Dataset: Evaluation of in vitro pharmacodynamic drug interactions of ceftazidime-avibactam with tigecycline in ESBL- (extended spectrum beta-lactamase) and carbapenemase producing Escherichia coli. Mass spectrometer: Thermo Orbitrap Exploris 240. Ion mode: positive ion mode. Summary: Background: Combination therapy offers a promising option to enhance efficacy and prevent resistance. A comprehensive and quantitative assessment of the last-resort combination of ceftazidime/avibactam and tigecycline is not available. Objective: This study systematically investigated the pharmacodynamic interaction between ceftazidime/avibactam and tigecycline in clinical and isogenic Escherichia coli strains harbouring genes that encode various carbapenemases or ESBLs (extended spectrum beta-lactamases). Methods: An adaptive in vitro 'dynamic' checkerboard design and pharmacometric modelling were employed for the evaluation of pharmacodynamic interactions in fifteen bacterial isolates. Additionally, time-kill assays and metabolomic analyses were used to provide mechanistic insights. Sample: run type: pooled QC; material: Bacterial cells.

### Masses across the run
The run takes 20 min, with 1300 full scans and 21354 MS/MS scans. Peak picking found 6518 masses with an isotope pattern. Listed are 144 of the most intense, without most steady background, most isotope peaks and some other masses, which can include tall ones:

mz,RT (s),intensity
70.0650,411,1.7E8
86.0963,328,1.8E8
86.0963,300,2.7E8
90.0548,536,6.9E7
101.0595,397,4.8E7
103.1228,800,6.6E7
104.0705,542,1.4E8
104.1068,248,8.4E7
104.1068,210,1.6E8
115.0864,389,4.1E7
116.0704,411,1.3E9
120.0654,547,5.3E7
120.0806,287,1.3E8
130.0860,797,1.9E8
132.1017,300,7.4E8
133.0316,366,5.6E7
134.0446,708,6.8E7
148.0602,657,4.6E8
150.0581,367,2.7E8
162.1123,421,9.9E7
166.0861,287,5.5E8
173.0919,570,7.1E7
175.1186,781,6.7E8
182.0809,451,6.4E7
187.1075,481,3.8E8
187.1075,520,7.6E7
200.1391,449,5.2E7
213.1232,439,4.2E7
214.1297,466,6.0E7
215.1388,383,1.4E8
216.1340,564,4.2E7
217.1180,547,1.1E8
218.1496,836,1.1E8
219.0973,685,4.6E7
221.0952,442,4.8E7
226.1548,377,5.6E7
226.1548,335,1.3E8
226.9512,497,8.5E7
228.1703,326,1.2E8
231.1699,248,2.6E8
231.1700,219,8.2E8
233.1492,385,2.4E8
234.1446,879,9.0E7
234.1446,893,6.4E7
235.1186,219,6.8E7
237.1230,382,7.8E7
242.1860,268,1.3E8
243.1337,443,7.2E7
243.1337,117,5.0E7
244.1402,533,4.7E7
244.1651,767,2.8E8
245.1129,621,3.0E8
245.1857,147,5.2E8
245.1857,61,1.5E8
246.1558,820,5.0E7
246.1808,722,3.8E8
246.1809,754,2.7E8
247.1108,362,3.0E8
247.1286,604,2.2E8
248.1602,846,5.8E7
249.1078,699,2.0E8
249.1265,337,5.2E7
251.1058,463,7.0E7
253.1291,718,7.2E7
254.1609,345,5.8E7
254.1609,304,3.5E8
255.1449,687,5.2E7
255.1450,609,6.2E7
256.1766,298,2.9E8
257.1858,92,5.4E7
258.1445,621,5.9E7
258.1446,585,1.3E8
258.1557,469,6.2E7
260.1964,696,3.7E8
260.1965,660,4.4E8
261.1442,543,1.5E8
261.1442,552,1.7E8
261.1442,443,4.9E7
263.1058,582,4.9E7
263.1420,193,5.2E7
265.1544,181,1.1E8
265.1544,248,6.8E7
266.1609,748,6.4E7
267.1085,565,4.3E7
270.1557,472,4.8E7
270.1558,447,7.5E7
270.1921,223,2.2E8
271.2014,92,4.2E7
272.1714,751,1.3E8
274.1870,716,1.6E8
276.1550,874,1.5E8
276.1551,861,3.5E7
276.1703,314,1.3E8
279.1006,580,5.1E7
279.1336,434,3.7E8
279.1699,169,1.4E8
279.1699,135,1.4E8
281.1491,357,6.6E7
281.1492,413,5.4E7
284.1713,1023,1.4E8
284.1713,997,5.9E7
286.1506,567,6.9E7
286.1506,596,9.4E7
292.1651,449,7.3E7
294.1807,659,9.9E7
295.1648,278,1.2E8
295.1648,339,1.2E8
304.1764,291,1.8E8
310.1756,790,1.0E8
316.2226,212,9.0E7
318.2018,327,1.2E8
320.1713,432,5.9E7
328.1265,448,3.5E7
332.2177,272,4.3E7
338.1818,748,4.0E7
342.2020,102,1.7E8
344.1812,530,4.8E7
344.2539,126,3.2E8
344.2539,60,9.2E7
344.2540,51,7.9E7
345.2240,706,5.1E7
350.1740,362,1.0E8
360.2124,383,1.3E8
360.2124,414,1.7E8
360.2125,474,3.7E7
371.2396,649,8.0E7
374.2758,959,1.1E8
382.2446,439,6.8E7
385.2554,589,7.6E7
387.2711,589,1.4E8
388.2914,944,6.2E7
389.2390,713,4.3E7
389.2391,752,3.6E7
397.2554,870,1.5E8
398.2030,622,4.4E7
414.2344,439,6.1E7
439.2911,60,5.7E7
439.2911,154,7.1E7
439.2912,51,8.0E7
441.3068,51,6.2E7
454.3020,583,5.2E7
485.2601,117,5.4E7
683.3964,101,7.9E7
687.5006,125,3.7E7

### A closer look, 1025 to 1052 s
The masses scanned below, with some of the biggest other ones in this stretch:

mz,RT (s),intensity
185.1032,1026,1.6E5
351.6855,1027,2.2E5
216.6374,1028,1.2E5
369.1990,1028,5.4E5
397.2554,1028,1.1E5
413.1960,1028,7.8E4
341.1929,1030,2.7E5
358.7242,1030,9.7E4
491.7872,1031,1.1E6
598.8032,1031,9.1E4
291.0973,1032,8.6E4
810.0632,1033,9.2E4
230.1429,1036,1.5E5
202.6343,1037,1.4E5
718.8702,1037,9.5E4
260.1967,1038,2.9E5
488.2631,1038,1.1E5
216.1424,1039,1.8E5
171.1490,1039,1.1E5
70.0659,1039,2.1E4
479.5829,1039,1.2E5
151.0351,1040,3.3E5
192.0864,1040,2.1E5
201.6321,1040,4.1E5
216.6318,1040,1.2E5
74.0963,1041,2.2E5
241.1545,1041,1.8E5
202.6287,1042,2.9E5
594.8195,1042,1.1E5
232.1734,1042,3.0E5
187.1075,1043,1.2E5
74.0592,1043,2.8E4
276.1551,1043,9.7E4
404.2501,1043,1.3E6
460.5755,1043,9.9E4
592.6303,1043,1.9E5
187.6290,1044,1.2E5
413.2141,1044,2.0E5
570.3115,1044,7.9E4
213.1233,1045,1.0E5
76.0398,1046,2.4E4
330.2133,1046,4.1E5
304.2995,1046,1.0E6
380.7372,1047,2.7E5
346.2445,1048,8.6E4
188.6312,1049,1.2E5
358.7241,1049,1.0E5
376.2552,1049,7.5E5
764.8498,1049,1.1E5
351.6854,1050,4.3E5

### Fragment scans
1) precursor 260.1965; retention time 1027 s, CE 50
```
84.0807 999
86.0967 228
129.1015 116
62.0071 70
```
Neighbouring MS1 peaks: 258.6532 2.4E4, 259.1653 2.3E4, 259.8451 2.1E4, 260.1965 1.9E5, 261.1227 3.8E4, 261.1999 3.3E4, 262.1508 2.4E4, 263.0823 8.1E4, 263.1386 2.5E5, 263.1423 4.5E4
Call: Likely formula C12H25N3O3 ([M+H]+, ion C12H26N3O3+). Estimated probability 0.98.
Annotated peaks: m/z 84.0807 C5H10N+ | m/z 86.0967 C5H12N+ | m/z 129.1015 C6H13N2O+

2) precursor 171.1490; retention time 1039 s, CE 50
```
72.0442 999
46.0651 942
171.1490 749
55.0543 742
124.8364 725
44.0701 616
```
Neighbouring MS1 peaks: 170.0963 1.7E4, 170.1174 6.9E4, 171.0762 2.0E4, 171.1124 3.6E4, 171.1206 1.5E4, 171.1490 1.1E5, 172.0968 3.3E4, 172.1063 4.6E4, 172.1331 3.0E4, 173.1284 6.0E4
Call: Likely formula C9H18N2O ([M+H]+, ion C9H19N2O+). Estimated probability 0.91.
Chance of each structure for C9H18N2O [M+H]+: 1-Cyclohexyl-3-ethylurea, CCNC(=O)NC1CCCCC1: 7% | 3-Cyclohexyl-1,1-dimethylurea, CN(C)C(=O)NC1CCCCC1: 3% | not listed: 90%
Annotated peaks: m/z 46.0651 C2H8N+ | m/z 55.0543 C4H7+ | m/z 72.0442 C3H6NO+ (C6H13N lost) | m/z 171.1490 precursor

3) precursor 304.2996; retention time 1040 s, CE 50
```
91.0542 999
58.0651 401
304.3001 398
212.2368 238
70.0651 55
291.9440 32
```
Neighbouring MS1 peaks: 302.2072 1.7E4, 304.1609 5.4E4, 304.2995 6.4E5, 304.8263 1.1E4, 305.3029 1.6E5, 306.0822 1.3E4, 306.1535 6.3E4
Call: Ion formula C21H38N+; adduct and structure open. Estimated probability 1.00. Likely class: Benzene and substituted derivatives.
Annotated peaks: m/z 58.0651 C3H8N+ | m/z 70.0651 C4H8N+ | m/z 91.0542 C7H7+ | m/z 212.2368 C14H30N+ (C7H8 lost) | m/z 304.3001 precursor

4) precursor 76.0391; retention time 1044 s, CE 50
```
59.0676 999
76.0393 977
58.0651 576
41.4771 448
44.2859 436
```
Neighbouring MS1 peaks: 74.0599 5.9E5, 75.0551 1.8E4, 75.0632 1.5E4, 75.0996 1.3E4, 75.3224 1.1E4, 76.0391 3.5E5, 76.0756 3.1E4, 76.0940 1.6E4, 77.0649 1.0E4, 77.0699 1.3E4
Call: Tentative composition C2H6NO2+. Some main peaks are unassigned, so the spectrum may be mixed.

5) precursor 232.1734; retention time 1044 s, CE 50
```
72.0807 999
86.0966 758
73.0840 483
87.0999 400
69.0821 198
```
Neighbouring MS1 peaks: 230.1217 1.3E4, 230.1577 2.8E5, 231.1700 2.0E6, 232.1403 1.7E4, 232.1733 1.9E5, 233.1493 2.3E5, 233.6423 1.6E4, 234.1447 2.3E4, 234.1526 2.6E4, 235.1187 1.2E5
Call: Tentatively ValylIsoleucine, CCC(C)C(NC(=O)C(N)C(C)C)C(=O)O or a related isomer (C11H22N2O3, [M+H]+). The selected precursor is its M+1 isotope peak. Estimated probability 0.51.

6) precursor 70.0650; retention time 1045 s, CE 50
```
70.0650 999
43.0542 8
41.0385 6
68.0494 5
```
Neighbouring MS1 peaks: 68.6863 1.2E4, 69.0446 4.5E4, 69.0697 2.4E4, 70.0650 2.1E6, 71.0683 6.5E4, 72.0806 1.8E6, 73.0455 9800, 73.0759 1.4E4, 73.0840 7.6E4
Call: Ion formula C4H8N+; adduct and structure open. Estimated probability 0.99.
Annotated peaks: m/z 41.0385 C3H5+ (CH3N lost) | m/z 43.0542 C3H7+ (HCN lost) | m/z 70.0650 precursor

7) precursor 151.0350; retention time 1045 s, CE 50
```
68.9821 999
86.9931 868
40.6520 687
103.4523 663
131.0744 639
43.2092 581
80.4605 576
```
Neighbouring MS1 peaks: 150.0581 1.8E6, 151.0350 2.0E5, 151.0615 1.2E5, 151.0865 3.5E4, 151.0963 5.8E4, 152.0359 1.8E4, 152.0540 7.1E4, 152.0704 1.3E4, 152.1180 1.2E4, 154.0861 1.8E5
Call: Reads as magnesium adduct ion (MgC5H7N2O2+). A better scan would help confirm this. Estimated probability 0.82. The spectrum may be mixed.

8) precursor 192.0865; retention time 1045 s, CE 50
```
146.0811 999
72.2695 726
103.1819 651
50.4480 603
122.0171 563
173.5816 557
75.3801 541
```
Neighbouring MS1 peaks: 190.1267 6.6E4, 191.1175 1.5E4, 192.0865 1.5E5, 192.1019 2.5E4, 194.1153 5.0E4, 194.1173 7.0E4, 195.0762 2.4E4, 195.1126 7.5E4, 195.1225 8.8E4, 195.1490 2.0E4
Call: Ion formula C7H14NO5+; adduct and structure open. A better scan would help confirm this. Some main peaks are unassigned, so the spectrum may be mixed.

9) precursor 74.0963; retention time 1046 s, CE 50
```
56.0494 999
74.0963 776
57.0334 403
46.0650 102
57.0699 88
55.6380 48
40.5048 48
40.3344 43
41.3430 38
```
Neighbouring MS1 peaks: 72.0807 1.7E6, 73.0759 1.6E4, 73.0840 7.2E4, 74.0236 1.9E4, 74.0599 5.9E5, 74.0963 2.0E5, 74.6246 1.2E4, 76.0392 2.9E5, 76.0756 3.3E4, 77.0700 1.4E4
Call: Likely formula C4H11N ([M+H]+, ion C4H12N+). The spectrum may be mixed.

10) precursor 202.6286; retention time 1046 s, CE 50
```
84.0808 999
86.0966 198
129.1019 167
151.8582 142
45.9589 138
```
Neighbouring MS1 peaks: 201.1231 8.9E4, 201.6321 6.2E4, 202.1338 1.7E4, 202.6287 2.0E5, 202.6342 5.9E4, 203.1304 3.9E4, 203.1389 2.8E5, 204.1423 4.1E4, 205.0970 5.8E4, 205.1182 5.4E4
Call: No annotation.

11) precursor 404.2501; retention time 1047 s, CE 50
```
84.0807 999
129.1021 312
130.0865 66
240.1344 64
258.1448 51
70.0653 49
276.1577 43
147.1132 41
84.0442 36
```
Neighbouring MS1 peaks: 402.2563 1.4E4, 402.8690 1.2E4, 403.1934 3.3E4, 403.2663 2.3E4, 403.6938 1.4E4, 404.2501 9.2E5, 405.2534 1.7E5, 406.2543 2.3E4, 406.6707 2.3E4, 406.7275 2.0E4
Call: Tentatively lysylglutamyllysine, NCCCCC(N)C(=O)NC(CCC(=O)O)C(=O)NC(CCCCN)C(=O)O or a related isomer (C17H33N5O6, [M+H]+). Estimated probability 0.66.
Annotated peaks: m/z 70.0653 C4H8N+ | m/z 84.0807 C5H10N+ | m/z 129.1021 C6H13N2O+ | m/z 130.0865 C6H12NO2+ | m/z 147.1132 C6H15N2O2+ | m/z 240.1344 C11H18N3O3+ | m/z 258.1448 C11H20N3O4+

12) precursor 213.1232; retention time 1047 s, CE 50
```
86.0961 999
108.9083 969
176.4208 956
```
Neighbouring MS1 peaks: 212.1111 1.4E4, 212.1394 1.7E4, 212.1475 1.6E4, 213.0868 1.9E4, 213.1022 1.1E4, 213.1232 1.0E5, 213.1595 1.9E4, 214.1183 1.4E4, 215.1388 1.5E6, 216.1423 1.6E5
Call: Ion formula C10H17N2O3+; adduct and structure open. A better scan would help confirm this. Some main peaks are unassigned, so the spectrum may be mixed.

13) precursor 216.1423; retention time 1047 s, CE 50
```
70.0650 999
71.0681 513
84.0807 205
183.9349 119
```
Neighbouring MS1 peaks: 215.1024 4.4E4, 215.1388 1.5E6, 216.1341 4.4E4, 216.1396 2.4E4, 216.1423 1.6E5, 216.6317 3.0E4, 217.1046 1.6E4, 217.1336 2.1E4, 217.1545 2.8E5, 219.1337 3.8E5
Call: [M+H]+ of C10H18N2O3; probably H-Pro-Val-OH, CC(C)C(NC(=O)C1CCCN1)C(=O)O or a near isomer. Estimated probability 0.73. Likely class: Carboxylic acids and derivatives. The selected precursor is its M+1 isotope peak.

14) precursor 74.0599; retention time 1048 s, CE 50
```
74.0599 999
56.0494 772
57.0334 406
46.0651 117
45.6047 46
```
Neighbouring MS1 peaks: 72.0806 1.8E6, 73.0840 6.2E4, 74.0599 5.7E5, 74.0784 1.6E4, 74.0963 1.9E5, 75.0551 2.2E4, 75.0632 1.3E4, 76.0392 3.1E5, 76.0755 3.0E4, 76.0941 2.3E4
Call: Likely formula C3H7NO ([M+H]+, ion C3H8NO+). Estimated probability 0.89.
Chance of each structure for C3H7NO [M+H]+: Aminoacetone, CC(=O)CN: 39% | Propanamide, CCC(N)=O: 9% | 2-aminoprop-2-en-1-ol, C=C(N)CO: 3% | not listed: 49%
Annotated peaks: m/z 46.0651 C2H8N+ (CO lost) | m/z 56.0494 C3H6N+ (H2O lost) | m/z 57.0334 C3H5O+ (NH3 lost) | m/z 74.0599 precursor

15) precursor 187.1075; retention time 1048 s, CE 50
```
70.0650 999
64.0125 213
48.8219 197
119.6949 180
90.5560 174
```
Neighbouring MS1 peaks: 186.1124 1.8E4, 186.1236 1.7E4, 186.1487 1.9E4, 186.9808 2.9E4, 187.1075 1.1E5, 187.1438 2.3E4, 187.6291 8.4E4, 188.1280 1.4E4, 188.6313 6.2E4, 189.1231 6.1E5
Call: Likely formula C8H14N2O3 ([M+H]+, ion C8H15N2O3+). A better scan would help confirm this. Estimated probability 0.72.
Chance of each structure for C8H14N2O3 [M+H]+: Alanyl-proline, CC(N)C(=O)N1CCCC1C(=O)O: 10% | Methyl prolylglycinate, COC(=O)CNC(=O)C1CCCN1: 5% | not listed: 85%
Annotated peaks: m/z 70.0650 C4H8N+

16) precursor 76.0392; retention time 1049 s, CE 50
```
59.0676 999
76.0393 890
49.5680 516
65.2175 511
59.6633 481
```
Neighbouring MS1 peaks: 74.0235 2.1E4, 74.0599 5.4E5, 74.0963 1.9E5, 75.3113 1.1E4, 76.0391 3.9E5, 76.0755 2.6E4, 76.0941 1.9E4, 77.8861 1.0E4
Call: Tentative composition C2H6NO2+. A better scan would help confirm this. Some main peaks are unassigned, so the spectrum may be mixed.

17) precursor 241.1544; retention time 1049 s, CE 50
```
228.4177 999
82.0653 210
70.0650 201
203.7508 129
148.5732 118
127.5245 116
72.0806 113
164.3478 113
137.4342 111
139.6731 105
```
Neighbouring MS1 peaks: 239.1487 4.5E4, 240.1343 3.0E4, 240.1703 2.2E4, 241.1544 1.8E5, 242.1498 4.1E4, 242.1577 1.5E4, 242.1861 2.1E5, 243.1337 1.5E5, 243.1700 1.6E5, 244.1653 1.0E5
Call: Likely formula C12H20N2O3 ([M+H]+, ion C12H21N2O3+). Some main peaks are unassigned, so the spectrum may be mixed.

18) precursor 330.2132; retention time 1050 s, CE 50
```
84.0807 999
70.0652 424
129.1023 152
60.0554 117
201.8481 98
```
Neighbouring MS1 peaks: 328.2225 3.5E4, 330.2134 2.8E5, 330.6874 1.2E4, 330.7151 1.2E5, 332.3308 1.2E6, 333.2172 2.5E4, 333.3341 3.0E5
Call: Likely formula C14H27N5O4 ([M+H]+, ion C14H28N5O4+). Estimated probability 0.77.
Annotated peaks: m/z 70.0652 C4H8N+ | m/z 84.0807 C5H10N+ | m/z 129.1023 C6H13N2O+

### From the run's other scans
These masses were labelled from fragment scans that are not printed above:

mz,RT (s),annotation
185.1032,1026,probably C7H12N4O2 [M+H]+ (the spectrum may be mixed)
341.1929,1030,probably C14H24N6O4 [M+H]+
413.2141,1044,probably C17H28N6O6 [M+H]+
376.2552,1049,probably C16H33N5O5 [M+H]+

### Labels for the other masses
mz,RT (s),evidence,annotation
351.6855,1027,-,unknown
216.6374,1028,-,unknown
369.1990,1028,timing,probably [2M+H]+ of the molecule that gives 185.1032 (C7H12N4O2)
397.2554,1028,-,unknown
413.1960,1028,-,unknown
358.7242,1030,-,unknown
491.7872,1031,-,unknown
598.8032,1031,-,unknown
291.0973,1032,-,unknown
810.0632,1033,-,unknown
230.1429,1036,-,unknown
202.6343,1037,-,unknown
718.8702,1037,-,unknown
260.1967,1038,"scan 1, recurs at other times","probably C12H25N3O3 [M+H]+ (perhaps background, or a peak's tail)"
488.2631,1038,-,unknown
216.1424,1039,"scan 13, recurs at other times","perhaps an isotope peak of C10H19N2O3+ (perhaps background, or a peak's tail)"
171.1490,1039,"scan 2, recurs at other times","probably C9H18N2O [M+H]+ (perhaps background, or a peak's tail)"
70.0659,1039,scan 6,C4H8N+
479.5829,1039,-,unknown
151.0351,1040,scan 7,probably a magnesium adduct ion
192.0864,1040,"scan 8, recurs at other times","probably C7H14NO5+ (the spectrum may be mixed) (perhaps background, or a peak's tail)"
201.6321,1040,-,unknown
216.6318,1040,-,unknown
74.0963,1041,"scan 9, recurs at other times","probably C4H11N [M+H]+ (the spectrum may be mixed) (perhaps background, or a peak's tail)"
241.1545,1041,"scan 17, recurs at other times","probably C12H20N2O3 [M+H]+ (the spectrum may be mixed) (perhaps background, or a peak's tail)"
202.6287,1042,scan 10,unknown
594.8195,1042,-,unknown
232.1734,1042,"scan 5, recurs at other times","perhaps an isotope peak of C11H23N2O3+ (perhaps background, or a peak's tail)"
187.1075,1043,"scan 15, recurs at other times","probably C8H14N2O3 [M+H]+ (perhaps background, or a peak's tail)"
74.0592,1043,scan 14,probably C3H7NO [M+H]+
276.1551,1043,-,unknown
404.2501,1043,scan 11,"tentatively lysylglutamyllysine or an isomer, C17H33N5O6 [M+H]+"
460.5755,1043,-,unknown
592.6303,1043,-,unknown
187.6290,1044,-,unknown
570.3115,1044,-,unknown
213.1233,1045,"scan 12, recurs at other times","probably C10H17N2O3+ (the spectrum may be mixed) (perhaps background, or a peak's tail)"
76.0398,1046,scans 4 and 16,tentatively C2H6NO2+ (the spectrum may be mixed)
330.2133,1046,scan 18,probably C14H27N5O4 [M+H]+
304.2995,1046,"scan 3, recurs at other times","C21H38N+ (perhaps background, or a peak's tail)"
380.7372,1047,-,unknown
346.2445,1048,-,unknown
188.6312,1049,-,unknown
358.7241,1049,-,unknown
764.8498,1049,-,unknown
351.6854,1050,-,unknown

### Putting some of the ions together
- At 1026 s, 2 masses probably come from one molecule, C7H12N4O2: 185.1032 [M+H]+ and 369.1990 [2M+H]+.